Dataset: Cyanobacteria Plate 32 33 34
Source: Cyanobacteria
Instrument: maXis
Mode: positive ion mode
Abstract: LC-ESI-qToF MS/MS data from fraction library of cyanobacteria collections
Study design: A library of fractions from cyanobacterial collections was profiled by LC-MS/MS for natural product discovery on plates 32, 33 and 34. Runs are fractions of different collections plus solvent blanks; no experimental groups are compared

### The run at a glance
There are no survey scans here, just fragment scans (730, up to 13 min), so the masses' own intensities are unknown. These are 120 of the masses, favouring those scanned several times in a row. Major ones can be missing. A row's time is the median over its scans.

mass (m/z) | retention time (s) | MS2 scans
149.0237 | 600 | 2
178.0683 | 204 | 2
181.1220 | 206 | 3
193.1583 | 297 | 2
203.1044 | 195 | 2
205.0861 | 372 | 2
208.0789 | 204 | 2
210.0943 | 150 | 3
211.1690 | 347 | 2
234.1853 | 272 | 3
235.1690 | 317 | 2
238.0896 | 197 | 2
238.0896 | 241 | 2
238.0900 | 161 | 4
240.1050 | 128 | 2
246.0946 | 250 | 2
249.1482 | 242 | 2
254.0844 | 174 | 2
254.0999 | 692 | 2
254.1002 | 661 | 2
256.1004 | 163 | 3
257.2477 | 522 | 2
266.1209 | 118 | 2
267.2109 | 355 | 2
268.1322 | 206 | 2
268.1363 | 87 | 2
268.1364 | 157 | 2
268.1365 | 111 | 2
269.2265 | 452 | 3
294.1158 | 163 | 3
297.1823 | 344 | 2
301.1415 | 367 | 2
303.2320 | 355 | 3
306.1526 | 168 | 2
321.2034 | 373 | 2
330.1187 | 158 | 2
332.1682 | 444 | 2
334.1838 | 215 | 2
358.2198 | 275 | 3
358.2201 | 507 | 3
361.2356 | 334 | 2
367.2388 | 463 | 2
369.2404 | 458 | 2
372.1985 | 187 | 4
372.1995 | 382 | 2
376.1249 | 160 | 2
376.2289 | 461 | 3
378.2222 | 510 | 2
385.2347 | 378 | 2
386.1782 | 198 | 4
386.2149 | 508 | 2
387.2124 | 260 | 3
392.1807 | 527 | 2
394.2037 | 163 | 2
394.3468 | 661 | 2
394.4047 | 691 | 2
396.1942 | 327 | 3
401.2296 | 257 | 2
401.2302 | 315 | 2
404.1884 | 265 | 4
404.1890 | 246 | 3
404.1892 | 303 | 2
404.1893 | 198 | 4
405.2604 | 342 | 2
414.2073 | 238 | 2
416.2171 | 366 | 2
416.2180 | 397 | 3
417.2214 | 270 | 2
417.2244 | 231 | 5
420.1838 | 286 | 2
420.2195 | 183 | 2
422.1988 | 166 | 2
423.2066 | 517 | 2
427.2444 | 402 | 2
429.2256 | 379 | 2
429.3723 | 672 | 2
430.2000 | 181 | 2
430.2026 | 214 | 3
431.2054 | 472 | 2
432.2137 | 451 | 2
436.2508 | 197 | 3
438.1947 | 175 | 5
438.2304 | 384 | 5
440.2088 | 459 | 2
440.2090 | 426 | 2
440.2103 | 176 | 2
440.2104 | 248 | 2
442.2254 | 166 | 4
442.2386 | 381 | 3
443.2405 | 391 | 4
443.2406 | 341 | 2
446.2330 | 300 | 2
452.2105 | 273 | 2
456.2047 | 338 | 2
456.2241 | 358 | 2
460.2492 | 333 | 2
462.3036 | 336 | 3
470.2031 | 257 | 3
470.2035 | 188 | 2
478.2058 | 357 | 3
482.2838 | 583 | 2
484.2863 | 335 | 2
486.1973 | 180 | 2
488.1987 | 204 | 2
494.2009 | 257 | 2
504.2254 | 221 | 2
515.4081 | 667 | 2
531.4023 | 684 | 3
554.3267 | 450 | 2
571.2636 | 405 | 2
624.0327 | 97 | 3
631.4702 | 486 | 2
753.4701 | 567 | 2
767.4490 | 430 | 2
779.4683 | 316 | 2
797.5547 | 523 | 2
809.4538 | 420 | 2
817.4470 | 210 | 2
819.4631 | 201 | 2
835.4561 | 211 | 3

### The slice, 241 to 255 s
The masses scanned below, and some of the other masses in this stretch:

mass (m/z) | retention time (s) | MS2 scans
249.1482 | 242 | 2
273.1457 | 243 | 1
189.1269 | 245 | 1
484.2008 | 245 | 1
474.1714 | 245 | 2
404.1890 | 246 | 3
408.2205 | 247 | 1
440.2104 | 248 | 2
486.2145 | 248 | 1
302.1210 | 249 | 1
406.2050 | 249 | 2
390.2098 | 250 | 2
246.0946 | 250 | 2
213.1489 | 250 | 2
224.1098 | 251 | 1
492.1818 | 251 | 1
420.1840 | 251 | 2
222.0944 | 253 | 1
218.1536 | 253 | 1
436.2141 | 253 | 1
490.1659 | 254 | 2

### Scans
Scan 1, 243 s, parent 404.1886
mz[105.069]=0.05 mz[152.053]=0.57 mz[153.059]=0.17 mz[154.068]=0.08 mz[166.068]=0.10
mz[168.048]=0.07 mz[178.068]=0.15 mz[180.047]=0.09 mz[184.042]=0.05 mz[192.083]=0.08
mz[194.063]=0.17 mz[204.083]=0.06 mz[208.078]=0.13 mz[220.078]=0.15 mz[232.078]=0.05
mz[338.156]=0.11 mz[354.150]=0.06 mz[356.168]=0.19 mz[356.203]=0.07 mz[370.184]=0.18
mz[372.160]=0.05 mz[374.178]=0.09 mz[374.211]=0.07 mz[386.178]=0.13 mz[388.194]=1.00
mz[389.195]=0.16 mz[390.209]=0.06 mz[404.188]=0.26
Ranked ion formulas (unconfirmed): C22H30NO4S+ 0.77. The first would be C22H29NO4S as [M+H]+. Under C22H30NO4S+: peaks explained: 386.178 C22H28NO3S+, 374.178 C21H28NO3S+, 372.160 C21H26NO3S+, 356.168 C21H26NO2S+, 354.150 C21H24NO2S+, 338.156 C21H24NOS+, 232.078 C13H14NOS+, 220.078 C12H14NOS+, 208.078 C11H14NOS+, 204.083 C12H14NS+, 194.063 C10H12NOS+, 192.083 C11H14NS+, 184.042 C8H10NO2S+, 180.047 C9H10NOS+, 178.068 C10H12NS+, 154.068 C8H12NS+, 105.069 C8H9+. Neutral losses: H2O to 386.178.

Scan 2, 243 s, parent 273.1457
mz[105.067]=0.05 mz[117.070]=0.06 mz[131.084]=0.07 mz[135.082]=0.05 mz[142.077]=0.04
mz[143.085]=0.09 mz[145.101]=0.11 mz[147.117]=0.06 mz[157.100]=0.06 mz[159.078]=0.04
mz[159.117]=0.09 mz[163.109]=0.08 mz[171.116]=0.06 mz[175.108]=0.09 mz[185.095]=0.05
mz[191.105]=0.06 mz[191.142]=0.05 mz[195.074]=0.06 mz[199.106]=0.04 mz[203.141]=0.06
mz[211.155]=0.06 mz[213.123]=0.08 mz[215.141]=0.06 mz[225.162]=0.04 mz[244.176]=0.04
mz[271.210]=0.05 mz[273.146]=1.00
Best ion formula, uncertain: C15H22NaO3+. Estimated probability 0.86.
Annotated peaks: 117.070 C9H9+ | 131.084 C10H11+ | 142.077 C11H10+• | 143.085 C11H11+ | 145.101 C11H13+ | 147.117 C11H15+ | 159.078 C9H12NaO+ | 159.117 C12H15+ | 163.109 C9H16NaO+ | 171.116 C13H15+ | 175.108 C10H16NaO+ loss of C5H6O2 | 185.095 C13H13O+ | 191.105 C10H16NaO2+ loss of C5H6O | 191.142 C13H19O+ loss of C2H3NaO2 | 203.141 C12H20NaO+ loss of C3H2O2 | 215.141 C13H20NaO+ loss of C2H2O2 | 273.146 C15H22NaO3+ (precursor)

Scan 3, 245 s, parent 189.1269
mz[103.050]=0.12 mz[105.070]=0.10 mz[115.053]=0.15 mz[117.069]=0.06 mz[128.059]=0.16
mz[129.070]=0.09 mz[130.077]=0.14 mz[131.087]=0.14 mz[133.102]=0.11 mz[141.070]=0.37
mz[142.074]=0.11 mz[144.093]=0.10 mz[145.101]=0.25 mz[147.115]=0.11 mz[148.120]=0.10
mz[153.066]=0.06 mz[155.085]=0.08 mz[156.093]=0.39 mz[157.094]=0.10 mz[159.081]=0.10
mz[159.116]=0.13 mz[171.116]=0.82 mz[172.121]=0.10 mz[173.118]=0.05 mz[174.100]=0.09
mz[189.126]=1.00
Ranked ion formulas (unconfirmed): C13H17O+ 0.95. Under C13H17O+: fragments: 171.116 C13H15+, 159.116 C12H15+, 159.081 C11H11O+, 155.085 C12H11+, 145.101 C11H13+, 141.070 C11H9+, 133.102 C10H13+, 129.070 C10H9+, 105.070 C8H9+. Neutral losses: H2O to 171.116, CH2O to 159.116, C2H2O to 147.115.

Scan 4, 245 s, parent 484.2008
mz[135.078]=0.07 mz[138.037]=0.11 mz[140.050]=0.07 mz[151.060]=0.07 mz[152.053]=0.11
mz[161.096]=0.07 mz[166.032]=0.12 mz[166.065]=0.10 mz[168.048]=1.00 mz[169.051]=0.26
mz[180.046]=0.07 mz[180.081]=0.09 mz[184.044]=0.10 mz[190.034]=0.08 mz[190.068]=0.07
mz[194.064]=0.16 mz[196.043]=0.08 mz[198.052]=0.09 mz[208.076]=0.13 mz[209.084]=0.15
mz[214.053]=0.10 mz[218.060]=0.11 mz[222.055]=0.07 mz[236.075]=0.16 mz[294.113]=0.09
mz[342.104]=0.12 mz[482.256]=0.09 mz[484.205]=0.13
Ranked ion formulas (unconfirmed): C23H34NO8S+ 0.26.

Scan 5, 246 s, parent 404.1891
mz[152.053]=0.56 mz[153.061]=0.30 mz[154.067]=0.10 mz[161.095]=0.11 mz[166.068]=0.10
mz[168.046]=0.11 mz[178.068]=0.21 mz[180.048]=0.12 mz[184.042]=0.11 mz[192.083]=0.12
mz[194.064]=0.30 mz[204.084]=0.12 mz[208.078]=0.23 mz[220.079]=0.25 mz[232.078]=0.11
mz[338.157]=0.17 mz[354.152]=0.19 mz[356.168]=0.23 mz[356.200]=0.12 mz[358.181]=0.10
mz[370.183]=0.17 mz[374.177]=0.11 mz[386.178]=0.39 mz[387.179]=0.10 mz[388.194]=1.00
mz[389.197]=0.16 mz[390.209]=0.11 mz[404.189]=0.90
Ranked ion formulas (unconfirmed): C22H30NO4S+ 0.79. The first would be C22H29NO4S as [M+H]+. Under C22H30NO4S+: fragments: 386.178 C22H28NO3S+, 374.177 C21H28NO3S+, 356.168 C21H26NO2S+, 354.152 C21H24NO2S+, 338.157 C21H24NOS+, 232.078 C13H14NOS+, 220.079 C12H14NOS+, 208.078 C11H14NOS+, 204.084 C12H14NS+, 194.064 C10H12NOS+, 192.083 C11H14NS+, 184.042 C8H10NO2S+, 180.048 C9H10NOS+, 178.068 C10H12NS+, 161.095 C11H13O+. Neutral losses: H2O to 386.178, CH2O to 374.177.

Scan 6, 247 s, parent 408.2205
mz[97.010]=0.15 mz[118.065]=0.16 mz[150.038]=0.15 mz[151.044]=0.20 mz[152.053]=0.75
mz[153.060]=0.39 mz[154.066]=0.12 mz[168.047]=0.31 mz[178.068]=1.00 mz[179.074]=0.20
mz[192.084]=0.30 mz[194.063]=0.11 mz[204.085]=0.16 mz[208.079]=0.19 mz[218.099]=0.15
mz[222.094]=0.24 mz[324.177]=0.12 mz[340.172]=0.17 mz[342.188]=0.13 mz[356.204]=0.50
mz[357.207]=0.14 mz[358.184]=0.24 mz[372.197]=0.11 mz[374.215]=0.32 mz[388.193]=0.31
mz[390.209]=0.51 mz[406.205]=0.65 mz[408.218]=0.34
Best ion formula, uncertain: C22H34NO4S+. Another ion of the same compound would help confirm this. Estimated probability 0.73.
Annotated peaks: 97.010 C5H5S+ | 118.065 C8H8N+ | 150.038 C8H8NS+ | 151.044 C8H9NS+• | 178.068 C10H12NS+ | 192.084 C11H14NS+ | 194.063 C10H12NOS+ | 204.085 C12H14NS+ | 208.079 C11H14NOS+ | 218.099 C13H16NS+ | 222.094 C12H16NOS+ | 324.177 C21H26NS+ | 340.172 C21H26NOS+ | 342.188 C21H28NOS+ | 358.184 C21H28NO2S+ | 372.197 C22H30NO2S+ loss of 2 H2O | 390.209 C22H32NO3S+ loss of H2O | 408.218 C22H34NO4S+ (precursor)

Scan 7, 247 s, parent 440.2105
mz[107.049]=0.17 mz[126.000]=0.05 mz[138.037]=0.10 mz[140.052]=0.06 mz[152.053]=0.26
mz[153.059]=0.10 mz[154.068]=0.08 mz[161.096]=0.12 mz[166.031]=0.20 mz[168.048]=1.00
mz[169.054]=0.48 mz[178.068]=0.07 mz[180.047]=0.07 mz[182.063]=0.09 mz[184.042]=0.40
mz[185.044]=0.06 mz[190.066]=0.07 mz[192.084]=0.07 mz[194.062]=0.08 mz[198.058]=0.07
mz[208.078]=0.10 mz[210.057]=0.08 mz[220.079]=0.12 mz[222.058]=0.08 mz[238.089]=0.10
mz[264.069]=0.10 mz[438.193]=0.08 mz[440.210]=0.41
Ranked ion formulas (unconfirmed): C22H34NO6S+ 0.45.

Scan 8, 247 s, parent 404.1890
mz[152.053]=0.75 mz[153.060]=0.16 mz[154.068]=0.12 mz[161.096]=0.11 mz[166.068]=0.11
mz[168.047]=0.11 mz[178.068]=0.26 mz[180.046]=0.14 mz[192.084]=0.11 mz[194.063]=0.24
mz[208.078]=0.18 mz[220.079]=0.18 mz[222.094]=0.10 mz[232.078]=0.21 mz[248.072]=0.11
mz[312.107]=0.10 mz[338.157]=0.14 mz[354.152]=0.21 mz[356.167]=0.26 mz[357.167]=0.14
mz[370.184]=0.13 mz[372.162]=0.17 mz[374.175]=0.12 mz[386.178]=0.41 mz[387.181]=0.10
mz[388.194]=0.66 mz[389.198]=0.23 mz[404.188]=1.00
Ranked ion formulas (unconfirmed): C22H30NO4S+ 0.69. The first would be C22H29NO4S as [M+H]+. Under C22H30NO4S+: fragment formulas: 386.178 C22H28NO3S+, 372.162 C21H26NO3S+, 356.167 C21H26NO2S+, 354.152 C21H24NO2S+, 338.157 C21H24NOS+, 232.078 C13H14NOS+, 222.094 C12H16NOS+, 220.079 C12H14NOS+, 208.078 C11H14NOS+, 194.063 C10H12NOS+, 192.084 C11H14NS+, 178.068 C10H12NS+, 161.096 C11H13O+, 154.068 C8H12NS+. Neutral losses: H2O to 386.178, CH4O to 372.162.

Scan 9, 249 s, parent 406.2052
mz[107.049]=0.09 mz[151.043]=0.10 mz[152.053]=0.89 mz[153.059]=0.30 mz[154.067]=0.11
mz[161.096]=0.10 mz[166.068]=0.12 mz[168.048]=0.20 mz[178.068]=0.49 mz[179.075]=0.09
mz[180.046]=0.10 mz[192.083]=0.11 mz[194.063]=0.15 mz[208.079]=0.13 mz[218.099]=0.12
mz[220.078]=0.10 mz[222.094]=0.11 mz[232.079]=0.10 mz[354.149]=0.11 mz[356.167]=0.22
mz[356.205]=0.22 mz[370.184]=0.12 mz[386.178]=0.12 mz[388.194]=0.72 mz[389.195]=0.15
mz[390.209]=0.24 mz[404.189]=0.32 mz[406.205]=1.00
Ranked ion formulas (unconfirmed): C22H32NO4S+ 0.64. The first would be C22H31NO4S as [M+H]+. Under C22H32NO4S+: peaks explained: 388.194 C22H30NO3S+, 370.184 C22H28NO2S+, 356.167 C21H26NO2S+, 232.079 C13H14NOS+, 222.094 C12H16NOS+, 220.078 C12H14NOS+, 218.099 C13H16NS+, 208.079 C11H14NOS+, 194.063 C10H12NOS+, 192.083 C11H14NS+, 178.068 C10H12NS+, 161.096 C11H13O+, 151.043 C5H11O3S+, 107.049 C7H7O+. Neutral losses: H2O to 388.194, 2 H2O to 370.184.

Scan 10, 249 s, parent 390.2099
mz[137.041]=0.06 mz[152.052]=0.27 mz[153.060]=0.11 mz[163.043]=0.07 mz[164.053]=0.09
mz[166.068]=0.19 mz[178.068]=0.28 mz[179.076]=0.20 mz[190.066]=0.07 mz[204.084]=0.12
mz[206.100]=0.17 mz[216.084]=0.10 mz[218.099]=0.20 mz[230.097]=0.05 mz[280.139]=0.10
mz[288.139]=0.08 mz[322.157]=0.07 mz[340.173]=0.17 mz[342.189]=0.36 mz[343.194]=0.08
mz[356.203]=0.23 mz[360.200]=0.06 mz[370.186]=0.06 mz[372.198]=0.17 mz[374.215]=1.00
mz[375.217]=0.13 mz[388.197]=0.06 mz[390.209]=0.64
Best ion formula, uncertain: C22H32NO3S+. Estimated probability 0.78.
Annotated peaks: 163.043 C6H11O3S+ | 164.053 C9H10NS+ | 178.068 C10H12NS+ | 179.076 C10H13NS+• | 204.084 C12H14NS+ | 206.100 C12H16NS+ | 216.084 C13H14NS+ | 218.099 C13H16NS+ | 340.173 C21H26NOS+ | 342.189 C21H28NOS+ loss of CH4O2 | 360.200 C21H30NO2S+ loss of CH2O | 372.198 C22H30NO2S+ loss of H2O | 390.209 C22H32NO3S+ (precursor)

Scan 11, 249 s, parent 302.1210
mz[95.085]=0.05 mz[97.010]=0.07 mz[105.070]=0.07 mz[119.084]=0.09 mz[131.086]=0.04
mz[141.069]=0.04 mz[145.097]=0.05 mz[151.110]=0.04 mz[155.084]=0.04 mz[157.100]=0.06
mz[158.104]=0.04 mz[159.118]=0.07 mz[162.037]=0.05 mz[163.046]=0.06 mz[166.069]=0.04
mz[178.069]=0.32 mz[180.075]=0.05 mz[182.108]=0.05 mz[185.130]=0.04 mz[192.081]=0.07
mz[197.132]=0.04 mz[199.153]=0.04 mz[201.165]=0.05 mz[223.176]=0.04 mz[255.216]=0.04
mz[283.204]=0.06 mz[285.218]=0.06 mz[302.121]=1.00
Ranked ion formulas (unconfirmed): C17H20NO2S+ 0.57. The first would be C17H19NO2S as [M+H]+. Under C17H20NO2S+: assigned ions: 197.132 C15H17+, 192.081 C14H10N+, 178.069 C10H12NS+, 162.037 C9H8NS+, 159.118 C12H15+, 141.069 C11H9+, 131.086 C10H11+, 119.084 C9H11+, 105.070 C8H9+, 97.010 C5H5S+, 95.085 C7H11+.

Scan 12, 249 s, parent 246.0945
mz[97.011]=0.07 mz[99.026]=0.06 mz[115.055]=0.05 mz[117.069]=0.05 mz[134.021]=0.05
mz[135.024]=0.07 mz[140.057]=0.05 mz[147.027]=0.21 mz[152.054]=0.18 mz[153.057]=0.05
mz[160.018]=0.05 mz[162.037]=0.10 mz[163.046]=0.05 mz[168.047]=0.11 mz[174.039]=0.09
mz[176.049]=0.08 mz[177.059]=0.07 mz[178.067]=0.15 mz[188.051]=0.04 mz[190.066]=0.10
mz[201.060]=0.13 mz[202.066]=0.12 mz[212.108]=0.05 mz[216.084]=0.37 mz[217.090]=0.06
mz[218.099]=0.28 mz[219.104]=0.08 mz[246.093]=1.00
Best ion formula, uncertain: C14H16NOS+. Estimated probability 0.72.
Annotated peaks: 97.011 C5H5S+ | 99.026 C5H7S+ | 115.055 C9H7+ | 147.027 C9H7S+ loss of C5H9NO | 162.037 C9H8NS+ loss of C5H8O | 163.046 C9H9NS+• | 178.067 C10H12NS+ loss of C4H4O | 201.060 C12H11NS+• | 212.108 C14H14NO+ loss of H2S | 216.084 C13H14NS+ loss of CH2O | 218.099 C13H16NS+ loss of CO | 246.093 C14H16NOS+ (precursor)

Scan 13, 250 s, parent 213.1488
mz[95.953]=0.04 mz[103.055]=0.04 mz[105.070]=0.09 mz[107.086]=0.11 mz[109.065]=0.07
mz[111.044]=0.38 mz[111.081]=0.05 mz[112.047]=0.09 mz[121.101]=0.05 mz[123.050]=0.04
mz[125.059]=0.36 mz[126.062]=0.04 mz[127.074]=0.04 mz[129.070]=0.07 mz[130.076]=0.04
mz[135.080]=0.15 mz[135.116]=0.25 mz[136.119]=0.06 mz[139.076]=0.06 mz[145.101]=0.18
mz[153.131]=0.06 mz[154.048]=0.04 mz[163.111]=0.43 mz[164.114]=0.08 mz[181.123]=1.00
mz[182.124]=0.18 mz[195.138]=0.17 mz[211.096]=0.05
The ion is C12H21O3+. Estimated probability 1.00.
Annotated peaks: 103.055 C8H7+ | 105.070 C8H9+ | 107.086 C8H11+ | 109.065 C7H9O+ | 111.044 C6H7O2+ | 111.081 C7H11O+ | 121.101 C9H13+ loss of C3H8O3 | 125.059 C7H9O2+ loss of C5H12O | 129.070 C10H9+ | 135.080 C9H11O+ | 135.116 C10H15+ loss of C2H6O3 | 139.076 C8H11O2+ loss of C4H10O | 145.101 C11H13+ | 163.111 C11H15O+ | 181.123 C11H17O2+ loss of CH4O | 195.138 C12H19O2+ loss of H2O

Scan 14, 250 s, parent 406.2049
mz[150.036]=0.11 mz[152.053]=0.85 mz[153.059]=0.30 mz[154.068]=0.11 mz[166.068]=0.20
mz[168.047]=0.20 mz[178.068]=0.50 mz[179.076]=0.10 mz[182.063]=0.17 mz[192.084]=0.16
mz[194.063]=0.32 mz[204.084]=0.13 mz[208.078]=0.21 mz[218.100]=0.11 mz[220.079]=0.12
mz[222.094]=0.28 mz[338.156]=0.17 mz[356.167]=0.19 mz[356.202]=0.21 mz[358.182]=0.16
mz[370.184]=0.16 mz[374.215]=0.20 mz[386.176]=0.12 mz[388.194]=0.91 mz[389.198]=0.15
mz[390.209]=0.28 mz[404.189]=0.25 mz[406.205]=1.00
Ranked ion formulas (unconfirmed): C22H32NO4S+ 0.73. The first would be C22H31NO4S as [M+H]+. Under C22H32NO4S+: fragment formulas: 388.194 C22H30NO3S+, 370.184 C22H28NO2S+, 358.182 C21H28NO2S+, 356.167 C21H26NO2S+, 338.156 C21H24NOS+, 222.094 C12H16NOS+, 220.079 C12H14NOS+, 218.100 C13H16NS+, 208.078 C11H14NOS+, 204.084 C12H14NS+, 194.063 C10H12NOS+, 192.084 C11H14NS+, 182.063 C9H12NOS+, 178.068 C10H12NS+, 154.068 C8H12NS+, 150.036 C8H8NS+. Neutral losses: H2O to 388.194, 2 H2O to 370.184.

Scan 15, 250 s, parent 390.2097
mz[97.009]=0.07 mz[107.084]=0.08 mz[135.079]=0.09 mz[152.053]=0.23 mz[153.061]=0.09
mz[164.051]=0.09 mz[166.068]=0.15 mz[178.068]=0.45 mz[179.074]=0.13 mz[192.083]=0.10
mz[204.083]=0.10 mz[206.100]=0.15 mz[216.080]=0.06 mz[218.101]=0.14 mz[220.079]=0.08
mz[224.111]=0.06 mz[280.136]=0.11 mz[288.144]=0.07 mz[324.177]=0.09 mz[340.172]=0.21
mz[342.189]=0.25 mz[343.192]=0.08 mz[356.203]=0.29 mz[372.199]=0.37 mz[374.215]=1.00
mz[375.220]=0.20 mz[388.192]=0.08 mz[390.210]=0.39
Best ion formula, uncertain: C22H32NO3S+. Estimated probability 0.78.
Annotated peaks: 178.068 C10H12NS+ | 192.083 C11H14NS+ | 204.083 C12H14NS+ | 206.100 C12H16NS+ | 218.101 C13H16NS+ | 220.079 C12H14NOS+ | 224.111 C12H18NOS+ | 280.136 C15H22NO2S+ | 324.177 C21H26NS+ | 340.172 C21H26NOS+ | 342.189 C21H28NOS+ loss of CH4O2 | 372.199 C22H30NO2S+ loss of H2O | 390.210 C22H32NO3S+ (precursor)

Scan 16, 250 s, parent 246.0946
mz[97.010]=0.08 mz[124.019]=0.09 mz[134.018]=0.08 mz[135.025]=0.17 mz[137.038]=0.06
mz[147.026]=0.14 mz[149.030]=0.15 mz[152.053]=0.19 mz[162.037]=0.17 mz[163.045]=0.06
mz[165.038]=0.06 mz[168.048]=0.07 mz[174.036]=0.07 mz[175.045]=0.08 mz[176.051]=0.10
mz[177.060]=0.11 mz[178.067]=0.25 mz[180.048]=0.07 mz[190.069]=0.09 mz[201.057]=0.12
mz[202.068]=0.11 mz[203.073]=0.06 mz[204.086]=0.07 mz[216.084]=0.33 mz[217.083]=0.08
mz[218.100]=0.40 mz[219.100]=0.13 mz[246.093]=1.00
Best ion formula, uncertain: C14H16NOS+. Estimated probability 0.72.
Annotated peaks: 97.010 C5H5S+ | 134.018 C8H6S+• | 135.025 C8H7S+ | 147.026 C9H7S+ loss of C5H9NO | 149.030 C8H7NS+• | 162.037 C9H8NS+ loss of C5H8O | 163.045 C9H9NS+• | 165.038 C9H9OS+ loss of C5H7N | 174.036 C10H8NS+ loss of C4H8O | 175.045 C10H9NS+• | 177.060 C10H11NS+• | 180.048 C9H10NOS+ loss of C5H6 | 190.069 C11H12NS+ loss of C3H4O | 202.068 C12H12NS+ loss of C2H4O | 216.084 C13H14NS+ loss of CH2O | 218.100 C13H16NS+ loss of CO | 246.093 C14H16NOS+ (precursor)

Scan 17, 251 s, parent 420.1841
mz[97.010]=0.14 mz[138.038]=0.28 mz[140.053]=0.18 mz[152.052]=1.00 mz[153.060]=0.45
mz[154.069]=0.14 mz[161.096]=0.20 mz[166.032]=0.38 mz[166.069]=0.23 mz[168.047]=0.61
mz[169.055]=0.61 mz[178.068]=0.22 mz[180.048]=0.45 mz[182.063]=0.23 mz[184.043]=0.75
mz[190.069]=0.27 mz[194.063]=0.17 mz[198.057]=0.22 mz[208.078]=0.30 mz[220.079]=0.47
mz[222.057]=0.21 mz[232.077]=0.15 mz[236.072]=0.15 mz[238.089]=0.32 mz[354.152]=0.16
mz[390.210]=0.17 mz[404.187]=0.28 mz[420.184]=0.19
Best ion formula, uncertain: C22H30NO5S+. Estimated probability 0.82.
Annotated peaks: 97.010 C5H5S+ | 138.038 C7H8NS+ | 140.053 C7H10NS+ | 154.069 C8H12NS+ | 161.096 C11H13O+ | 166.032 C8H8NOS+ | 169.055 C8H11NOS+• | 178.068 C10H12NS+ | 180.048 C9H10NOS+ | 182.063 C9H12NOS+ | 184.043 C8H10NO2S+ | 190.069 C11H12NS+ | 194.063 C10H12NOS+ | 198.057 C9H12NO2S+ | 208.078 C11H14NOS+ | 220.079 C12H14NOS+ | 222.057 C11H12NO2S+ | 232.077 C13H14NOS+ | 238.089 C12H16NO2S+ | 354.152 C21H24NO2S+ | 420.184 C22H30NO5S+ (precursor)

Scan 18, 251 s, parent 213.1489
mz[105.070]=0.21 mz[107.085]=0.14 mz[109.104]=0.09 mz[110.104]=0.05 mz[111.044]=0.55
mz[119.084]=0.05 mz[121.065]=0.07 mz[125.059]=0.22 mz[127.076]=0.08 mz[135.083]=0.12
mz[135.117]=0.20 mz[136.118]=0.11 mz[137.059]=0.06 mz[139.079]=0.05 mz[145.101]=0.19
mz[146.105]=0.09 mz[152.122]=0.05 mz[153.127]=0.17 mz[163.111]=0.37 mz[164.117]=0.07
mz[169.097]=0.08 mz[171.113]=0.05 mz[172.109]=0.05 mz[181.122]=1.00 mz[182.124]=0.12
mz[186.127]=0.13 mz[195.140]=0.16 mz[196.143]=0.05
Likely formula C12H20O3 ([M+H]+, ion C12H21O3+). Estimated probability 0.92.
Ranked candidates for C12H20O3 [M+H]+: 3-hexylidene-4-methoxy-5-methyloxolan-2-one, CCCCCC=C1C(=O)OC(C)C1OC: 6% | 3-hexan-2-yl-4-(methoxymethyl)-2H-furan-5-one, CCCCC(C)C1=C(COC)C(=O)OC1: 4% | 5-methoxy-3,4-dimethyl-5-pentylfuran-2-one, CCCCCC1(OC)OC(=O)C(C)=C1C: 4% | not listed: 86%
Annotated peaks: 105.070 C8H9+ | 107.085 C8H11+ | 111.044 C6H7O2+ | 125.059 C7H9O2+ loss of C5H12O | 135.117 C10H15+ loss of C2H6O3 | 145.101 C11H13+ | 153.127 C10H17O+ loss of C2H4O2 | 163.111 C11H15O+ | 181.122 C11H17O2+ loss of CH4O

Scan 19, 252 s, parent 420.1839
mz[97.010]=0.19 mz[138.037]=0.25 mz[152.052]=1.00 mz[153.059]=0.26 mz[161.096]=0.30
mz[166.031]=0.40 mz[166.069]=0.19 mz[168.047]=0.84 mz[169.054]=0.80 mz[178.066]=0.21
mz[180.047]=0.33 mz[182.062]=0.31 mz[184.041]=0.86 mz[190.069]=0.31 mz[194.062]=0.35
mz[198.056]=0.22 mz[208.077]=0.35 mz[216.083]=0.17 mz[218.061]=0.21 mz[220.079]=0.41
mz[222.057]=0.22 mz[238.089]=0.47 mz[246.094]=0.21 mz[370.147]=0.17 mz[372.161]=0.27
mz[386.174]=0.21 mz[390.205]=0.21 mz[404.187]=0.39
Best ion formula, uncertain: C22H30NO5S+. Estimated probability 0.82.
Annotated peaks: 97.010 C5H5S+ | 138.037 C7H8NS+ | 161.096 C11H13O+ | 166.031 C8H8NOS+ | 180.047 C9H10NOS+ | 182.062 C9H12NOS+ | 190.069 C11H12NS+ | 194.062 C10H12NOS+ | 208.077 C14H10NO+ | 216.083 C13H14NS+ | 218.061 C15H8NO+ | 220.079 C12H14NOS+ | 238.089 C12H16NO2S+ | 246.094 C14H16NOS+ | 370.147 C21H24NO3S+ | 372.161 C21H26NO3S+ loss of CH4O2

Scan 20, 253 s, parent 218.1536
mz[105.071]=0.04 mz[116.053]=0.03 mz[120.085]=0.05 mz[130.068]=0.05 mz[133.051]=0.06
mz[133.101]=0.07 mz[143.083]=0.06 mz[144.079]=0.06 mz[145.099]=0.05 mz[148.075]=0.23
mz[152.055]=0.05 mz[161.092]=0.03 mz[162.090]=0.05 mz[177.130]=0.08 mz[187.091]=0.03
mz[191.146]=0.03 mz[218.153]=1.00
Best ion formula, uncertain: C14H20NO+.

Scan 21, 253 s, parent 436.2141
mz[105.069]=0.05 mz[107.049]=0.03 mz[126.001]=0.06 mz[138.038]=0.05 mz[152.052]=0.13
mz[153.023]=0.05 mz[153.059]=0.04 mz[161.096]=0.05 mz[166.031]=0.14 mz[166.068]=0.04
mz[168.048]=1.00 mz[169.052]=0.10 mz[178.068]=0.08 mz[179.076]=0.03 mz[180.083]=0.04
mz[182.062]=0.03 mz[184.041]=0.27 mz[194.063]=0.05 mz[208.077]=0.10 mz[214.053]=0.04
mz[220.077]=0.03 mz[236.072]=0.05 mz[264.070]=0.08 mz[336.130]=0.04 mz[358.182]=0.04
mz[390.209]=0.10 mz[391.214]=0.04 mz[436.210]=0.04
Ranked ion formulas (unconfirmed): C23H34NO5S+ 0.22. Neutral losses: CH2O2 to 390.209.

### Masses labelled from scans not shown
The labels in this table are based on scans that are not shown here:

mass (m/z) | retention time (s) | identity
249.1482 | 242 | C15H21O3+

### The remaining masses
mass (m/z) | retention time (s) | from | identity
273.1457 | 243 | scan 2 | tentatively C15H22NaO3+
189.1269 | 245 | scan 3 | unknown
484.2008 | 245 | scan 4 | unknown
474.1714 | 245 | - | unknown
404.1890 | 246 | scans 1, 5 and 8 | unknown
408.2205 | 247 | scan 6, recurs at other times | tentatively C22H34NO4S+ (perhaps background, or a peak's tail)
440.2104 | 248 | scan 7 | unknown
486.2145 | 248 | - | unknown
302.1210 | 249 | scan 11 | unknown
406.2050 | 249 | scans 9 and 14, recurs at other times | unknown (perhaps background, or a peak's tail)
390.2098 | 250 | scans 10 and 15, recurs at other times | tentatively C22H32NO3S+ (perhaps background, or a peak's tail)
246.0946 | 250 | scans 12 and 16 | tentatively C14H16NOS+
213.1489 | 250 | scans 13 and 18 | probably C12H20O3 [M+H]+
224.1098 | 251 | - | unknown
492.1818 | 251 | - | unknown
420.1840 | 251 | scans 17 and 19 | tentatively C22H30NO5S+
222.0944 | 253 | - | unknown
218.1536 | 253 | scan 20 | tentatively C14H20NO+
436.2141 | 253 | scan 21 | unknown
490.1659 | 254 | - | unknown